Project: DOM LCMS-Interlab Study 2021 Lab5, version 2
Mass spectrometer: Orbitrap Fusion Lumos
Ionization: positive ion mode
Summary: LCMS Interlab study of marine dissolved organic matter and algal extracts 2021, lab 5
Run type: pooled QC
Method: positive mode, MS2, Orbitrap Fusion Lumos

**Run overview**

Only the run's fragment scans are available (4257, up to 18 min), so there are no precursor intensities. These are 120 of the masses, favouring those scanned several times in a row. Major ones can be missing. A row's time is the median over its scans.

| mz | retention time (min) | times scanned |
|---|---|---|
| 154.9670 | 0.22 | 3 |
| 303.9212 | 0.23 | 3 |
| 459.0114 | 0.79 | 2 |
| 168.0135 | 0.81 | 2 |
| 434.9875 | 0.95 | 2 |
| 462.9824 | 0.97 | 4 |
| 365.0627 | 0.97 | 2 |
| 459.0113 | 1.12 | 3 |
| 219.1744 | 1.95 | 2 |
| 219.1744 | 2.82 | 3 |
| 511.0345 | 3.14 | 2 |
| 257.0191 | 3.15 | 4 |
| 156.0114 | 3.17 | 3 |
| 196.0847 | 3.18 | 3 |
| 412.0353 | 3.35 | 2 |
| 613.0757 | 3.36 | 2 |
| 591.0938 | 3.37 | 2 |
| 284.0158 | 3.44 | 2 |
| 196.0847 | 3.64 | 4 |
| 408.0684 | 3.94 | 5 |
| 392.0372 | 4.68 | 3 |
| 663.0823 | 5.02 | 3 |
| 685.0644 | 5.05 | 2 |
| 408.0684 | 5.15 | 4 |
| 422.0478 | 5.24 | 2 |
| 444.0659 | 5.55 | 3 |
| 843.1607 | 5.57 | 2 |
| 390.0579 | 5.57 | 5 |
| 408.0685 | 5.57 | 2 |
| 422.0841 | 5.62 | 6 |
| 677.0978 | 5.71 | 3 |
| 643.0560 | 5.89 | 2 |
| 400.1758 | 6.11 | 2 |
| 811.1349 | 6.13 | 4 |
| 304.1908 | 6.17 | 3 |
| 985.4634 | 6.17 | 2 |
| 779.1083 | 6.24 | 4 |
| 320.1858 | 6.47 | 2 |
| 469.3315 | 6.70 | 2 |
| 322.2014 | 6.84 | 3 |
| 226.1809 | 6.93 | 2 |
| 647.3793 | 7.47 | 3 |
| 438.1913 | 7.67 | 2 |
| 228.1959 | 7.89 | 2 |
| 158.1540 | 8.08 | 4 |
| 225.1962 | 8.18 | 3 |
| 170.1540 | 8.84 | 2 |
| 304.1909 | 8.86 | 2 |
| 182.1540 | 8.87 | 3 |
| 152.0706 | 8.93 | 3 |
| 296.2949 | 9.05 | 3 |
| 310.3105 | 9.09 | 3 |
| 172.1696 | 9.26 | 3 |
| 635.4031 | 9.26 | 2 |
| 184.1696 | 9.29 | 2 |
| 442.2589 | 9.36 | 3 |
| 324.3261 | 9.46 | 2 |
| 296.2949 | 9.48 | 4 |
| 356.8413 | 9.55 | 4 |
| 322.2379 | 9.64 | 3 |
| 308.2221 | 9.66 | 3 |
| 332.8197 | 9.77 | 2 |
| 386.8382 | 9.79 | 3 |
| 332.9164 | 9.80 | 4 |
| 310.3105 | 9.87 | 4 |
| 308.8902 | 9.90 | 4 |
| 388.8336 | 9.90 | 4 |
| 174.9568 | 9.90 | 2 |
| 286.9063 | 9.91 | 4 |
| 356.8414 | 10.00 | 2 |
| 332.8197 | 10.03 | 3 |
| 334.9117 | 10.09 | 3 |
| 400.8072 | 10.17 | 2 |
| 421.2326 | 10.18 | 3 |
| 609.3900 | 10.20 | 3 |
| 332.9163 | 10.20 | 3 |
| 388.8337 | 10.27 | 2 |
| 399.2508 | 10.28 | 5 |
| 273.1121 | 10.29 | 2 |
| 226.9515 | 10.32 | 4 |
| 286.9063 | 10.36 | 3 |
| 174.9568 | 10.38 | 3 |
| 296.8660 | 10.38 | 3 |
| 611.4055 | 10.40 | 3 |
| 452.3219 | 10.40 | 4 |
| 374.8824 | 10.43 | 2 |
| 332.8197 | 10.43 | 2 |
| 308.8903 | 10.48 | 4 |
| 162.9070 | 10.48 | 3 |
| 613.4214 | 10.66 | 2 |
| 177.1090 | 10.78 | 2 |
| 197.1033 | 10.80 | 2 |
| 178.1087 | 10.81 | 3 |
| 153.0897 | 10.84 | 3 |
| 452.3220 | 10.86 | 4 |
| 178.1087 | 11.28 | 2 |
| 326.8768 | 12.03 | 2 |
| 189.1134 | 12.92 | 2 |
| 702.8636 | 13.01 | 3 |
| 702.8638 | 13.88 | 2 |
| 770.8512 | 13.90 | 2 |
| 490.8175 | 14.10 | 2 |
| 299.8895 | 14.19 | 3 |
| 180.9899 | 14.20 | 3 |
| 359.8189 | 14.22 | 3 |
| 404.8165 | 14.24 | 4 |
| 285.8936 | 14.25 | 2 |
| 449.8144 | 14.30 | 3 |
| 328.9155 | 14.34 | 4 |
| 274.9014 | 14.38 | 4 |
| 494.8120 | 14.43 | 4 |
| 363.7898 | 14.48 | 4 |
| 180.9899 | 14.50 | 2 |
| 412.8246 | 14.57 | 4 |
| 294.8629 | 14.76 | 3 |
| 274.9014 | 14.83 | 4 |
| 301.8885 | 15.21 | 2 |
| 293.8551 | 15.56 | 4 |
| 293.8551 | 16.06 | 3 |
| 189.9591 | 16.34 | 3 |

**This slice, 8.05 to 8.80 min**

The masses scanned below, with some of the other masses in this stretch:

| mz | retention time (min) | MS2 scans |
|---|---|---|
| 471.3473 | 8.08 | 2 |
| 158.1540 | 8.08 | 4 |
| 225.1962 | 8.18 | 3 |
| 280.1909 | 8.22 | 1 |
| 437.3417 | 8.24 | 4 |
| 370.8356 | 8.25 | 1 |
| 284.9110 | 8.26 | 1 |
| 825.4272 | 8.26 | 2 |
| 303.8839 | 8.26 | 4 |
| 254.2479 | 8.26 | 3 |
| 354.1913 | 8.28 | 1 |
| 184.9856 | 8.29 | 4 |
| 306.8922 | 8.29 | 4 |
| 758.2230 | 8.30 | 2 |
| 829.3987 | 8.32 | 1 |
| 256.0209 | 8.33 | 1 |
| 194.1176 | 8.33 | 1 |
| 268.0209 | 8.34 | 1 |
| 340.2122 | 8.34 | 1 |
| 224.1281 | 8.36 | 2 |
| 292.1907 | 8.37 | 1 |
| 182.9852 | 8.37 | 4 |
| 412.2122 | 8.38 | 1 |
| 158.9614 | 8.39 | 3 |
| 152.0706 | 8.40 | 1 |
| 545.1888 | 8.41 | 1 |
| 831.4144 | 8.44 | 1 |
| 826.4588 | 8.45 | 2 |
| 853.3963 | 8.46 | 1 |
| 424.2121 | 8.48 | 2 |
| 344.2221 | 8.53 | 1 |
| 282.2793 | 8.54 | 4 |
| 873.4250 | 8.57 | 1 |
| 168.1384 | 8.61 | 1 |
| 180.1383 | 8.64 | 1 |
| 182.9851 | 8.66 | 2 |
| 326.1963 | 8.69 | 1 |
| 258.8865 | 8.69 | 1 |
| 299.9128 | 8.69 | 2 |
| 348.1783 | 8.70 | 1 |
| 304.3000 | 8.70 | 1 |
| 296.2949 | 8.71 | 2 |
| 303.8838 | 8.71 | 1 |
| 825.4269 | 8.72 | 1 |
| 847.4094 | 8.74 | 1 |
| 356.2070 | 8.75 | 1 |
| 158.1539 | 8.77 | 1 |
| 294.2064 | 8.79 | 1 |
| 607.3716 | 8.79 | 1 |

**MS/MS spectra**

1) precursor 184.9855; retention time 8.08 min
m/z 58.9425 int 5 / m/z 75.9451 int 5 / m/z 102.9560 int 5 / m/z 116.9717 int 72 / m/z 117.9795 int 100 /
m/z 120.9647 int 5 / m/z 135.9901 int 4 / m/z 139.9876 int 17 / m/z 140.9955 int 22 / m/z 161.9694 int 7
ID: Likely inorganic or metal-containing ion.

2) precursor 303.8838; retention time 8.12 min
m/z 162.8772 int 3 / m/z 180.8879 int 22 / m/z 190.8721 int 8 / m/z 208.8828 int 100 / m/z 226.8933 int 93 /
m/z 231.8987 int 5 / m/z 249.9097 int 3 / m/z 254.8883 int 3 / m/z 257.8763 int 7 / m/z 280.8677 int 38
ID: Likely inorganic or metal-containing ion.

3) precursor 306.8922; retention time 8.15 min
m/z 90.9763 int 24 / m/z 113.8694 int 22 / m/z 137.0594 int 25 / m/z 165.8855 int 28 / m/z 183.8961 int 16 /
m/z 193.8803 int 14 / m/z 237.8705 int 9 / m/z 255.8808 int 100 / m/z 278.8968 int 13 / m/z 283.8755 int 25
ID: Likely inorganic or metal-containing ion.

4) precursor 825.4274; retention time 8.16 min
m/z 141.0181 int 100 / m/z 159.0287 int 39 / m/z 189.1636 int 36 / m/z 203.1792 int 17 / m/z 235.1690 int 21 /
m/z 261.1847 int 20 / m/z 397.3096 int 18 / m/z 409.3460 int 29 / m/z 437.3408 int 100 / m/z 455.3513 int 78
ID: C42H65O16+; most likely C42H64O16 as [M+H]+. No structure assigned. Class: Prenol lipids.
Peak assignments:
  m/z 455.3513 C30H47O3+
  m/z 437.3408 C30H45O2+
  m/z 409.3460 C29H45O+
  m/z 397.3096 C27H41O2+
  m/z 261.1847 C17H25O2+
  m/z 235.1690 C15H23O2+
  m/z 203.1792 C15H23+
  m/z 189.1636 C14H21+
  m/z 159.0287 C6H7O5+
  m/z 141.0181 C6H5O4+

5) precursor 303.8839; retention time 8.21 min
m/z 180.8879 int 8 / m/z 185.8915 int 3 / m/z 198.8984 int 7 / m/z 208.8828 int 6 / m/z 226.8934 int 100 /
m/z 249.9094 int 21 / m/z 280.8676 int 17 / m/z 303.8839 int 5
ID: Likely inorganic or metal-containing ion.

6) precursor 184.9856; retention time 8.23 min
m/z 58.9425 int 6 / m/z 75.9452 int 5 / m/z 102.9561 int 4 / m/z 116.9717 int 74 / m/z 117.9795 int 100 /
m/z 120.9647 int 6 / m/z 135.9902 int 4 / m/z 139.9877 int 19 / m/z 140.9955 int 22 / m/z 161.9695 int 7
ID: Likely inorganic or metal-containing ion.

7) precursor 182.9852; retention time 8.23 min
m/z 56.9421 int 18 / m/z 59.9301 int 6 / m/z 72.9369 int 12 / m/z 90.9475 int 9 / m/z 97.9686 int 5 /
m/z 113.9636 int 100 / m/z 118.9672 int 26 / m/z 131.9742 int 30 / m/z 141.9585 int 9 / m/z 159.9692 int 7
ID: Likely inorganic or metal-containing ion.

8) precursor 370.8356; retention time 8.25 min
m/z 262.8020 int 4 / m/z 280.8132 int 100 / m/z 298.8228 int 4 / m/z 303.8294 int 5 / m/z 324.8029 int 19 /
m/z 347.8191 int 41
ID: Likely inorganic or metal-containing ion.

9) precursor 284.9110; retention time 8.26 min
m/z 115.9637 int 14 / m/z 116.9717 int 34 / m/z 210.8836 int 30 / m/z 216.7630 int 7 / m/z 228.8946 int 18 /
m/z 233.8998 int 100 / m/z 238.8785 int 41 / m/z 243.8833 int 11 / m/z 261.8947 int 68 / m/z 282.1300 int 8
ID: Likely inorganic or metal-containing ion.

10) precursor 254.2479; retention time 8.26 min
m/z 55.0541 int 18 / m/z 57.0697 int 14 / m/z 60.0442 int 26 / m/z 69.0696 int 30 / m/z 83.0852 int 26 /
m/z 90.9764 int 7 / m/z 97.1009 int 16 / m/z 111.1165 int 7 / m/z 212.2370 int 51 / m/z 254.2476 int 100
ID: C16H32NO+; most likely C16H31NO as [M+H]+. No structure assigned.
Peak assignments:
  m/z 254.2476 C16H32NO+ (precursor)
  m/z 212.2370 C14H30N+ (C2H2O lost)
  m/z 111.1165 C8H15+
  m/z 97.1009 C7H13+
  m/z 83.0852 C6H11+
  m/z 69.0696 C5H9+
  m/z 60.0442 C2H6NO+
  m/z 57.0697 C4H9+
  m/z 55.0541 C4H7+

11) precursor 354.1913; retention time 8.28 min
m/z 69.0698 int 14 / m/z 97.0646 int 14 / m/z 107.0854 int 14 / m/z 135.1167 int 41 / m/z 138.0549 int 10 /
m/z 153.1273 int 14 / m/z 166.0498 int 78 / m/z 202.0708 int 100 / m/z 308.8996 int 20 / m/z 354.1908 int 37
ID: The ion is C18H28NO6+.
Peak assignments:
  m/z 354.1908 C18H28NO6+ (precursor)
  m/z 202.0708 C8H12NO5+
  m/z 166.0498 C8H8NO3+
  m/z 153.1273 C10H17O+
  m/z 138.0549 C7H8NO2+
  m/z 135.1167 C10H15+
  m/z 107.0854 C8H11+
  m/z 97.0646 C6H9O+
  m/z 69.0698 C5H9+

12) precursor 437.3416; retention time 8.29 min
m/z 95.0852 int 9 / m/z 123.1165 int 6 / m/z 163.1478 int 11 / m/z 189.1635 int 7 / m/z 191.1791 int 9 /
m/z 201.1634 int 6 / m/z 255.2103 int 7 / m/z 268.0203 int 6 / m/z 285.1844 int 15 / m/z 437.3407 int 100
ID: The ion is C30H45O2+.
Peak assignments:
  m/z 437.3407 C30H45O2+ (precursor)
  m/z 285.1844 C19H25O2+
  m/z 255.2103 C19H27+
  m/z 201.1634 C15H21+
  m/z 191.1791 C14H23+
  m/z 189.1635 C14H21+
  m/z 163.1478 C12H19+
  m/z 123.1165 C9H15+
  m/z 95.0852 C7H11+

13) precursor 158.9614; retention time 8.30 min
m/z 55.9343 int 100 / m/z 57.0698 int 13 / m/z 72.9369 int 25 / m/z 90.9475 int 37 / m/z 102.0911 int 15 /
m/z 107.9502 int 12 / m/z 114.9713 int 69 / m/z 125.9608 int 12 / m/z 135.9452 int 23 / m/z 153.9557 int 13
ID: Likely salt cluster ion.

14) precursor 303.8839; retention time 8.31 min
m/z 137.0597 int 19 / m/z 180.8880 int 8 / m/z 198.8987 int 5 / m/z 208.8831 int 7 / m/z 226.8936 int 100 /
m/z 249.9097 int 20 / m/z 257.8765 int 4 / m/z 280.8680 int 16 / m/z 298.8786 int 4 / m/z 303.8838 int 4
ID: Likely inorganic or metal-containing ion.

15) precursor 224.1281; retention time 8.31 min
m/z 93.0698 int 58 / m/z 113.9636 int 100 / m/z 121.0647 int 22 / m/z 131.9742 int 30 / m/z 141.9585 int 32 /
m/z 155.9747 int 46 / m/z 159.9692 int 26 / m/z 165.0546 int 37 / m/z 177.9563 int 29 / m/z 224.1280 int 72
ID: Ion formula probably C12H18NO3+. Much of the strong signal is not assigned to this ion.

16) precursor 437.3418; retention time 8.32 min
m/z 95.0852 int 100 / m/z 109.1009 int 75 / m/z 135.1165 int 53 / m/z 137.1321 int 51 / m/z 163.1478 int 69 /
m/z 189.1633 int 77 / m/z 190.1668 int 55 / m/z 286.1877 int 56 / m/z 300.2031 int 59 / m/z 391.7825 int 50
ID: The ion is C30H45O2+. Much of the strong signal is not assigned to this ion.

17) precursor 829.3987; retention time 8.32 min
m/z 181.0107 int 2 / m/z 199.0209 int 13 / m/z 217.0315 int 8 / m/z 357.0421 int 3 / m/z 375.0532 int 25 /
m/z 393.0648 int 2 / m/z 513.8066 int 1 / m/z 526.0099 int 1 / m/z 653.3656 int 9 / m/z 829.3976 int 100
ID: C42H62NaO15+; most likely C42H62O15 as [M+Na]+. No structure assigned.
Possible structures for C42H62O15 [M+Na]+ (probability):
  Licorice saponin C2, CC1(C(=O)O)CCC2(C)CCC3(C)C(=C2C1)C=CC1C2(C)CCC(OC4OC(C(=O)O)C(O)C(O)C4OC4OC(C(=O)O)C(O)C(O)C4O)C(C)(C)C2CCC13C (33%)
  Uralsaponin W, CC1(C=O)CCC2(C)CCC3(C)C(=CC(=O)C4C5(C)CCC(OC6OC(C(=O)O)C(O)C(O)C6OC6OC(C(=O)O)C(O)C(O)C6O)C(C)(C)C5CCC43C)C2C1 (9%)
  CC1(C(=O)O)CCC2(C)CCC3(C)C(=C2C1)C=CC1C2(C)CC(OC4OC(C(=O)O)C(O)C(O)C4OC4OC(C(=O)O)C(O)C(O)C4O)CC(C)(C)C2CCC13C (5%)
  none of these (53%)
Peak assignments:
  m/z 829.3976 C42H62NaO15+ (precursor)
  m/z 653.3656 C36H54NaO9+
  m/z 393.0648 C14H17O13+
  m/z 375.0532 C12H16NaO12+
  m/z 357.0421 C12H14NaO11+
  m/z 217.0315 C6H10NaO7+
  m/z 199.0209 C6H8NaO6+
  m/z 181.0107 C6H6NaO5+

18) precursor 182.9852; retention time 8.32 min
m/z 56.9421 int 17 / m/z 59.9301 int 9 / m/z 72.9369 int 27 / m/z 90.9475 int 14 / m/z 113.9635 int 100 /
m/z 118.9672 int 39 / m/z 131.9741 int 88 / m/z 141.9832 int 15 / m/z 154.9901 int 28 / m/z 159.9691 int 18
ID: Likely inorganic or metal-containing ion.

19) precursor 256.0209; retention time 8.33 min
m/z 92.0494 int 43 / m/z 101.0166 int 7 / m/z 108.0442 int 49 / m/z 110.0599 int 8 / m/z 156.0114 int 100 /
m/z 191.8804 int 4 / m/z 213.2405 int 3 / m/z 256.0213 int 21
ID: The ion is C9H10N3O2S2+.
Peak assignments:
  m/z 256.0213 C9H10N3O2S2+ (precursor)
  m/z 156.0114 C6H6NO2S+
  m/z 110.0599 C6H8NO+
  m/z 108.0442 C6H6NO+
  m/z 101.0166 C3H5N2S+
  m/z 92.0494 C6H6N+

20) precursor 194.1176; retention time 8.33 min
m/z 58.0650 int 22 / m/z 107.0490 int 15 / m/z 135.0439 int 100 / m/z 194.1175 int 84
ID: C11H16NO2+; most likely C11H16NO2 as [M]+. No structure assigned.
Possible structures for C11H16NO2 [M]+ (probability):
  (4-carboxyphenyl)methyl-trimethylazanium, C[N+](C)(C)Cc1ccc(C(=O)O)cc1 (57%)
  (3-carboxyphenyl)methyl-trimethylazanium, C[N+](C)(C)Cc1cccc(C(=O)O)c1 (6%)
  none of these (37%)
Peak assignments:
  m/z 194.1175 C11H16NO2+ (precursor)
  m/z 135.0439 C8H7O2+ (C3H9N lost)
  m/z 107.0490 C7H7O+ (C4H9NO lost)
  m/z 58.0650 C3H8N+

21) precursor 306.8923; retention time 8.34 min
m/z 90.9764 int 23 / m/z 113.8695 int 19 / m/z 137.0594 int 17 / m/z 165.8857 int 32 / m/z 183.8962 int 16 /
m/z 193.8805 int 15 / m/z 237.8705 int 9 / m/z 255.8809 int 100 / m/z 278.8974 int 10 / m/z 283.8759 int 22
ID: Likely inorganic or metal-containing ion.

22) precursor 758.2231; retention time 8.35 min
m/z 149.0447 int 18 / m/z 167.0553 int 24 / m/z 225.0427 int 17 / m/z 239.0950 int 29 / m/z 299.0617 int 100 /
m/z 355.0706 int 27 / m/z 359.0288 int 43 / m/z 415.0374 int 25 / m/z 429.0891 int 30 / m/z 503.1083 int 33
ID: Unknown.

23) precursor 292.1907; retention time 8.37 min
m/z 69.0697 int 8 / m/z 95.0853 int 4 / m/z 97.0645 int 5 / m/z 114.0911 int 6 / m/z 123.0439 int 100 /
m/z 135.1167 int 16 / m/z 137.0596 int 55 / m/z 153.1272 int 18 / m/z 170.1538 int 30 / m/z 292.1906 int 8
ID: C17H26NO3+; most likely C17H25NO3 as [M+H]+. No structure assigned.
Possible structures for C17H25NO3 [M+H]+ (probability):
  N-[(4-hydroxy-3-methoxyphenyl)methyl]non-6-enamide, CCC=CCCCCC(=O)NCc1ccc(O)c(OC)c1 (17%)
  Norcapsaicin, COc1cc(CNC(=O)CCCC=CC(C)C)ccc1O (6%)
  N-[(3,4-dihydroxyphenyl)methyl]-8-methylnon-6-enamide, CC(C)C=CCCCCC(=O)NCc1ccc(O)c(O)c1 (4%)
  none of these (73%)
Peak assignments:
  m/z 292.1906 C17H26NO3+ (precursor)
  m/z 170.1538 C10H20NO+
  m/z 153.1272 C10H17O+
  m/z 137.0596 C8H9O2+
  m/z 135.1167 C10H15+
  m/z 123.0439 C7H7O2+
  m/z 114.0911 C6H12NO+
  m/z 97.0645 C6H9O+
  m/z 95.0853 C7H11+
  m/z 69.0697 C5H9+

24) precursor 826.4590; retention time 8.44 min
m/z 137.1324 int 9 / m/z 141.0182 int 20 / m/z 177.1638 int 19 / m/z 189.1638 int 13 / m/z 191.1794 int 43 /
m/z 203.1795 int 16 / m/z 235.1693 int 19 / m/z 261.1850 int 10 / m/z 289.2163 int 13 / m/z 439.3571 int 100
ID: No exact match. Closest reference: Zingibroside R1, CC1(C)CCC2(C(=O)O)CCC3(C)C(=CCC4C5(C)CCC(OC6OC(C(=O)O)C(O)C(O)C6OC6OC(CO)C(O)C(O)C6O)C(C)(C)C5CCC43C)C2C1 ([M+NH4]+ 812.4791), shifted by +13.9793 (+O -H2). (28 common, 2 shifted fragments) That gives C42H64O15 ([M+NH4]+). The formula is firmer than the structure.
Peak assignments:
  m/z 439.3571 C30H47O2+
  m/z 261.1850 C17H25O2+
  m/z 235.1693 C15H23O2+
  m/z 203.1795 C15H23+
  m/z 191.1794 C14H23+
  m/z 189.1638 C14H21+
  m/z 177.1638 C13H21+
  m/z 141.0182 C6H5O4+
  m/z 137.1324 C10H17+

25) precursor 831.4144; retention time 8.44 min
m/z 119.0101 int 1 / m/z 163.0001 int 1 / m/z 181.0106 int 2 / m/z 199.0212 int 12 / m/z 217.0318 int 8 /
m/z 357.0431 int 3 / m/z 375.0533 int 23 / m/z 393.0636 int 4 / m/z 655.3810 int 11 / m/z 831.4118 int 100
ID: Appears at about the same time as scan 24, and together they fit one molecule, C42H64O15, as [M+NH4]+ there and [M+Na]+ here. That would make the ion C42H64NaO15+.
Possible structures for C42H64O15 [M+Na]+ (probability):
  Oleanane -2H, +1O, 1COOH, O-HexA-HexA, CC1(C(=O)O)CCC2(C)CCC3(C)C(=CCC4C5(C)CCC(OC6OC(C(=O)O)C(O)C(O)C6OC6OC(C(=O)O)C(O)C(O)C6O)C(C)(C)C5CCC43C)C2C1 (10%)
  none of these (90%)
Peak assignments:
  m/z 831.4118 C42H64NaO15+ (precursor)
  m/z 655.3810 C36H56NaO9+
  m/z 393.0636 C12H18NaO13+
  m/z 375.0533 C12H16NaO12+
  m/z 357.0431 C12H14NaO11+
  m/z 217.0318 C6H10NaO7+
  m/z 199.0212 C6H8NaO6+
  m/z 181.0106 C6H6NaO5+
  m/z 163.0001 C6H4NaO4+
  m/z 119.0101 C5H4NaO2+

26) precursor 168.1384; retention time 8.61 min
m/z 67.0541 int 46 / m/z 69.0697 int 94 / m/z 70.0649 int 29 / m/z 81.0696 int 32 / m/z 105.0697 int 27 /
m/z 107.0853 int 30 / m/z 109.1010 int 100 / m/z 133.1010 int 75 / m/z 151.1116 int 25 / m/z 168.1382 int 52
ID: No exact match. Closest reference: 3-hydroxy-4-decenoic acid, CCCCCC=CC(O)CC(=O)O ([M+H-H2O]+ 169.1223), shifted by -0.9840 (+HN -O). 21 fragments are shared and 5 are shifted. Ion formula C10H18NO+. Suggests O replaced by NH (such as acid to amide). Treat the relationship as a lead only.
Peak assignments:
  m/z 168.1382 C10H18NO+ (precursor)
  m/z 151.1116 C10H15O+ (NH3 lost)
  m/z 133.1010 C10H13+ (H2O + NH3 lost)
  m/z 109.1010 C8H13+ (C2H5NO lost)
  m/z 107.0853 C8H11+ (C2H7NO lost)
  m/z 105.0697 C8H9+
  m/z 81.0696 C6H9+ (C4H9NO lost)
  m/z 70.0649 C4H8N+ (C6H10O lost)
  m/z 69.0697 C5H9+ (C5H9NO lost)
  m/z 67.0541 C5H7+

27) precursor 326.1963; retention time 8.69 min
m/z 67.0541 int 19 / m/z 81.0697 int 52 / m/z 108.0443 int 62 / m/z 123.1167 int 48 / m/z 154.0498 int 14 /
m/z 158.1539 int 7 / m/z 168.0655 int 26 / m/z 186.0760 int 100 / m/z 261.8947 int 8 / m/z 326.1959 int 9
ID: The ion is C17H28NO5+.
Peak assignments:
  m/z 326.1959 C17H28NO5+ (precursor)
  m/z 186.0760 C8H12NO4+
  m/z 168.0655 C8H10NO3+
  m/z 158.1539 C9H20NO+
  m/z 154.0498 C7H8NO3+
  m/z 123.1167 C9H15+
  m/z 108.0443 C6H6NO+
  m/z 81.0697 C6H9+
  m/z 67.0541 C5H7+

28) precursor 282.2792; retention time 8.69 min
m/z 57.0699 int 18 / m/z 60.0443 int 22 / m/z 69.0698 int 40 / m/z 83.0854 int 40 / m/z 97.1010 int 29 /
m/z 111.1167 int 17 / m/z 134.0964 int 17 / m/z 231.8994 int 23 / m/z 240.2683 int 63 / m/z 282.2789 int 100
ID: The ion is C18H36NO+.
Possible structures (probability):
  CCCCCCC=CCCCCCCCCNC(C)=O as [M+H]+ (in silico) (9%)
  N-[(2S,3R)-3-hydroxyhexadecan-2-yl]acetamide, CCCCCCCCCCCCCC(O)C(C)NC(C)=O as [M+H-H2O]+ (3%)
  none of these (88%)
Peak assignments:
  m/z 282.2789 C18H36NO+ (precursor)
  m/z 240.2683 C16H34N+ (C2H2O lost)
  m/z 111.1167 C8H15+
  m/z 97.1010 C7H13+
  m/z 83.0854 C6H11+
  m/z 69.0698 C5H9+
  m/z 60.0443 C2H6NO+
  m/z 57.0699 C4H9+

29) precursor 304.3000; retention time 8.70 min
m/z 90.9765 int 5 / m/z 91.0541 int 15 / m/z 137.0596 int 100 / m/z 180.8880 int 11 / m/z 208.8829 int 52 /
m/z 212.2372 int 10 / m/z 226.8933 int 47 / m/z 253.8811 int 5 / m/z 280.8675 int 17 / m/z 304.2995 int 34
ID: The ion is C21H38N+. This scan alone may not settle the call. Much of the strong signal is not assigned to this ion.

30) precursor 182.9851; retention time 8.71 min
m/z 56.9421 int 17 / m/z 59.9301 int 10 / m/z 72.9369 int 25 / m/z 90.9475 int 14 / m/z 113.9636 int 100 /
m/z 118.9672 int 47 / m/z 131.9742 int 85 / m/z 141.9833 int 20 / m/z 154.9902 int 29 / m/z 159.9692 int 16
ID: Likely inorganic or metal-containing ion.

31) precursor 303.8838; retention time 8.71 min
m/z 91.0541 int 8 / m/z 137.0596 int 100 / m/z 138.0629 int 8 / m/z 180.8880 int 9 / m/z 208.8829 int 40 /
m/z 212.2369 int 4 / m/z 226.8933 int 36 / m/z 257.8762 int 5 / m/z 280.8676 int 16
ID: Likely inorganic or metal-containing ion. This scan alone may not settle the call.

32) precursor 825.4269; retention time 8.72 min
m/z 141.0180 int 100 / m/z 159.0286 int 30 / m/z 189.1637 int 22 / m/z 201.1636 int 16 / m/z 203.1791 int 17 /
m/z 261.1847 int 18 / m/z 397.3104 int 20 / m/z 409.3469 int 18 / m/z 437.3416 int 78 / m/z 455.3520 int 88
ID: C42H65O16+; most likely C42H64O16 as [M+H]+. No structure assigned.
Peak assignments:
  m/z 455.3520 C30H47O3+
  m/z 437.3416 C30H45O2+
  m/z 409.3469 C29H45O+
  m/z 397.3104 C27H41O2+
  m/z 261.1847 C17H25O2+
  m/z 203.1791 C15H23+
  m/z 201.1636 C15H21+
  m/z 189.1637 C14H21+
  m/z 159.0286 C6H7O5+
  m/z 141.0180 C6H5O4+

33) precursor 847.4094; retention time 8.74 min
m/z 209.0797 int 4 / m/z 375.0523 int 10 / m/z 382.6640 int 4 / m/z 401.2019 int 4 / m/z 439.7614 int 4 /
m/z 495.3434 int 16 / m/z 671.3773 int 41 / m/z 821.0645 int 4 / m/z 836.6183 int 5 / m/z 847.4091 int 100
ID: Elutes with scan 32, and together they fit one molecule, C42H64O16, as [M+H]+ there and [M+Na]+ here. Tentatively Oleanane -2H, +2O, 1COOH, O-HexA-HexA, CC1(C(=O)O)CCC2(C)CCC3(C)C(=CCC4C5(C)CCC(OC6OC(C(=O)O)C(O)C(O)C6OC6OC(C(=O)O)C(O)C(O)C6O)C(C)(CO)C5CCC43C)C2C1 or a related isomer (C42H64O16, [M+Na]+).
Peak assignments:
  m/z 847.4091 C42H64NaO16+ (precursor)
  m/z 495.3434 C30H48NaO4+
  m/z 401.2019 C16H33O11+
  m/z 375.0523 C12H16NaO12+
  m/z 209.0797 C11H13O4+

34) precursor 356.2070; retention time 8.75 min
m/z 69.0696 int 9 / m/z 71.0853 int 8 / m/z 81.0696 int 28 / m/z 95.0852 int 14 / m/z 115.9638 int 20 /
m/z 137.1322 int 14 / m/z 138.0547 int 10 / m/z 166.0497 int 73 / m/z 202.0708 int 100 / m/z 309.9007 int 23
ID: The ion is C18H30NO6+. This ion alone may not settle the call.
Peak assignments:
  m/z 202.0708 C8H12NO5+
  m/z 166.0497 C8H8NO3+
  m/z 138.0547 C7H8NO2+
  m/z 137.1322 C10H17+
  m/z 95.0852 C7H11+
  m/z 81.0696 C6H9+
  m/z 71.0853 C5H11+
  m/z 69.0696 C5H9+

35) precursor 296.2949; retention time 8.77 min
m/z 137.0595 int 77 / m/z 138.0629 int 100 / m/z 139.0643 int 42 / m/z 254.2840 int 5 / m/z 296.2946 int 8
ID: The ion is C19H38NO+. This scan alone may not settle the call. Much of the strong signal is not assigned to this ion.

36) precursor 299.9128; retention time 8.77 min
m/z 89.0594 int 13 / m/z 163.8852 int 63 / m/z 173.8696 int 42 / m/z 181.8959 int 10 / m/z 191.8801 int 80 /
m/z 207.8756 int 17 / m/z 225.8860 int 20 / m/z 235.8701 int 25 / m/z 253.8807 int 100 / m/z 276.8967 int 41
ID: Likely inorganic or metal-containing ion.

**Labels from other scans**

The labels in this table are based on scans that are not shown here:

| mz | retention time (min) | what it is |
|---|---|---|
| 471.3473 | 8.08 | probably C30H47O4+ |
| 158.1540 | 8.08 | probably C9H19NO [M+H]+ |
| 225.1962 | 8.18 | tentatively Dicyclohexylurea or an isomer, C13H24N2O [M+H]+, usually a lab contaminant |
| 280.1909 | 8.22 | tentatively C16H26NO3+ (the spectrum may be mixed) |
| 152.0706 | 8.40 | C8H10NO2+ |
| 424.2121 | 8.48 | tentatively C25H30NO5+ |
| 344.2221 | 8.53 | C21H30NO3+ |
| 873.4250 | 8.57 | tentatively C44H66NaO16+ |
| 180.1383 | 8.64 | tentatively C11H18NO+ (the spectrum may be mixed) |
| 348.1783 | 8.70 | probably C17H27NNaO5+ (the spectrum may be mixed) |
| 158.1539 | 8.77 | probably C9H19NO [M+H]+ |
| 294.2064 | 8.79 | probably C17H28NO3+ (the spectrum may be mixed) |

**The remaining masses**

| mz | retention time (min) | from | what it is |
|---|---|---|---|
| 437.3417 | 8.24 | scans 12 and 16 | C30H45O2+ |
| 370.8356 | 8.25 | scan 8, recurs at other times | probably an inorganic or metal-containing ion (perhaps background, or a peak's tail) |
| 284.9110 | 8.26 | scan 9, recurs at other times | probably an inorganic or metal-containing ion (perhaps background, or a peak's tail) |
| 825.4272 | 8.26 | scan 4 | probably C42H64O16 [M+H]+ |
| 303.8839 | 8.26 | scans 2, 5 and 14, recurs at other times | probably an inorganic or metal-containing ion (perhaps background, or a peak's tail) |
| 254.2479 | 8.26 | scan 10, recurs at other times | probably C16H31NO [M+H]+ (perhaps background, or a peak's tail) |
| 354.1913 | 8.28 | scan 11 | C18H28NO6+ |
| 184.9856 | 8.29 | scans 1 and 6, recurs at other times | probably an inorganic or metal-containing ion (perhaps background, or a peak's tail) |
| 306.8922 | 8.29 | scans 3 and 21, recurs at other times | probably an inorganic or metal-containing ion (perhaps background, or a peak's tail) |
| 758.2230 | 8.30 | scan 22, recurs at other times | unknown (perhaps background, or a peak's tail) |
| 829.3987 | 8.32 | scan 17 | probably C42H62O15 [M+Na]+ |
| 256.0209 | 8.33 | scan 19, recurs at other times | C9H10N3O2S2+ (perhaps background, or a peak's tail) |
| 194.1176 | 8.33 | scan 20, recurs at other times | probably C11H16NO2 [M]+ (perhaps background, or a peak's tail) |
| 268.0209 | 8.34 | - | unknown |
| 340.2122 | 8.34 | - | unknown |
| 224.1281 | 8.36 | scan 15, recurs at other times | tentatively C12H18NO3+ (the spectrum may be mixed) (perhaps background, or a peak's tail) |
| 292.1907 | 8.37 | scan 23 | probably C17H25NO3 [M+H]+ |
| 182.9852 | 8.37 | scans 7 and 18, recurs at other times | probably an inorganic or metal-containing ion (perhaps background, or a peak's tail) |
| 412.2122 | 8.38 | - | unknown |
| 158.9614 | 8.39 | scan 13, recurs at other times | probably a salt cluster ion (perhaps background, or a peak's tail) |
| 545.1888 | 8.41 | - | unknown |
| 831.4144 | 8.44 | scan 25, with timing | probably [M+Na]+ of the molecule that gives 826.4588 (C42H64O15) |
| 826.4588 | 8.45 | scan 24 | probably C42H64O15 [M+NH4]+ |
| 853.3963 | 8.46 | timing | probably [M+2Na-H]+ of the molecule that gives 826.4588 (C42H64O15) |
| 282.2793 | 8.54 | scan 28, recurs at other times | C18H36NO+ (perhaps background, or a peak's tail) |
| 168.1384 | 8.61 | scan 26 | C10H18NO+ |
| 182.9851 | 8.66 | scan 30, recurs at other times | probably an inorganic or metal-containing ion (perhaps background, or a peak's tail) |
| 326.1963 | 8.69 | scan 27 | C17H28NO5+ |
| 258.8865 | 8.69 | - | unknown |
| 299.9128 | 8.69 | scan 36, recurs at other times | probably an inorganic or metal-containing ion (perhaps background, or a peak's tail) |
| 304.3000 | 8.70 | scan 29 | probably C21H38N+ (the spectrum may be mixed) |
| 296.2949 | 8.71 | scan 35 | probably C19H38NO+ (the spectrum may be mixed) |
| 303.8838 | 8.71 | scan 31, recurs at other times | probably an inorganic or metal-containing ion (perhaps background, or a peak's tail) |
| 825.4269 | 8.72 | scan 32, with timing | probably [M+H]+ of the molecule that gives 847.4094 (tentatively Oleanane -2H, +2O, 1COOH, O-HexA-HexA or an isomer) |
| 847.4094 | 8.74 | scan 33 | tentatively Oleanane -2H, +2O, 1COOH, O-HexA-HexA or an isomer, C42H64O16 [M+Na]+ |
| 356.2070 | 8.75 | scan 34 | probably C18H30NO6+ |
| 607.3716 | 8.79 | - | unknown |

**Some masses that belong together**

- At 8.45 min, 3 masses probably come from one molecule, C42H64O15: 826.4588 [M+NH4]+, 831.4144 [M+Na]+ and 853.3963 [M+2Na-H]+.
- At 8.74 min, 2 masses probably come from one molecule, tentatively Oleanane -2H, +2O, 1COOH, O-HexA-HexA or an isomer (C42H64O16): 847.4094 [M+Na]+ and 825.4269 [M+H]+.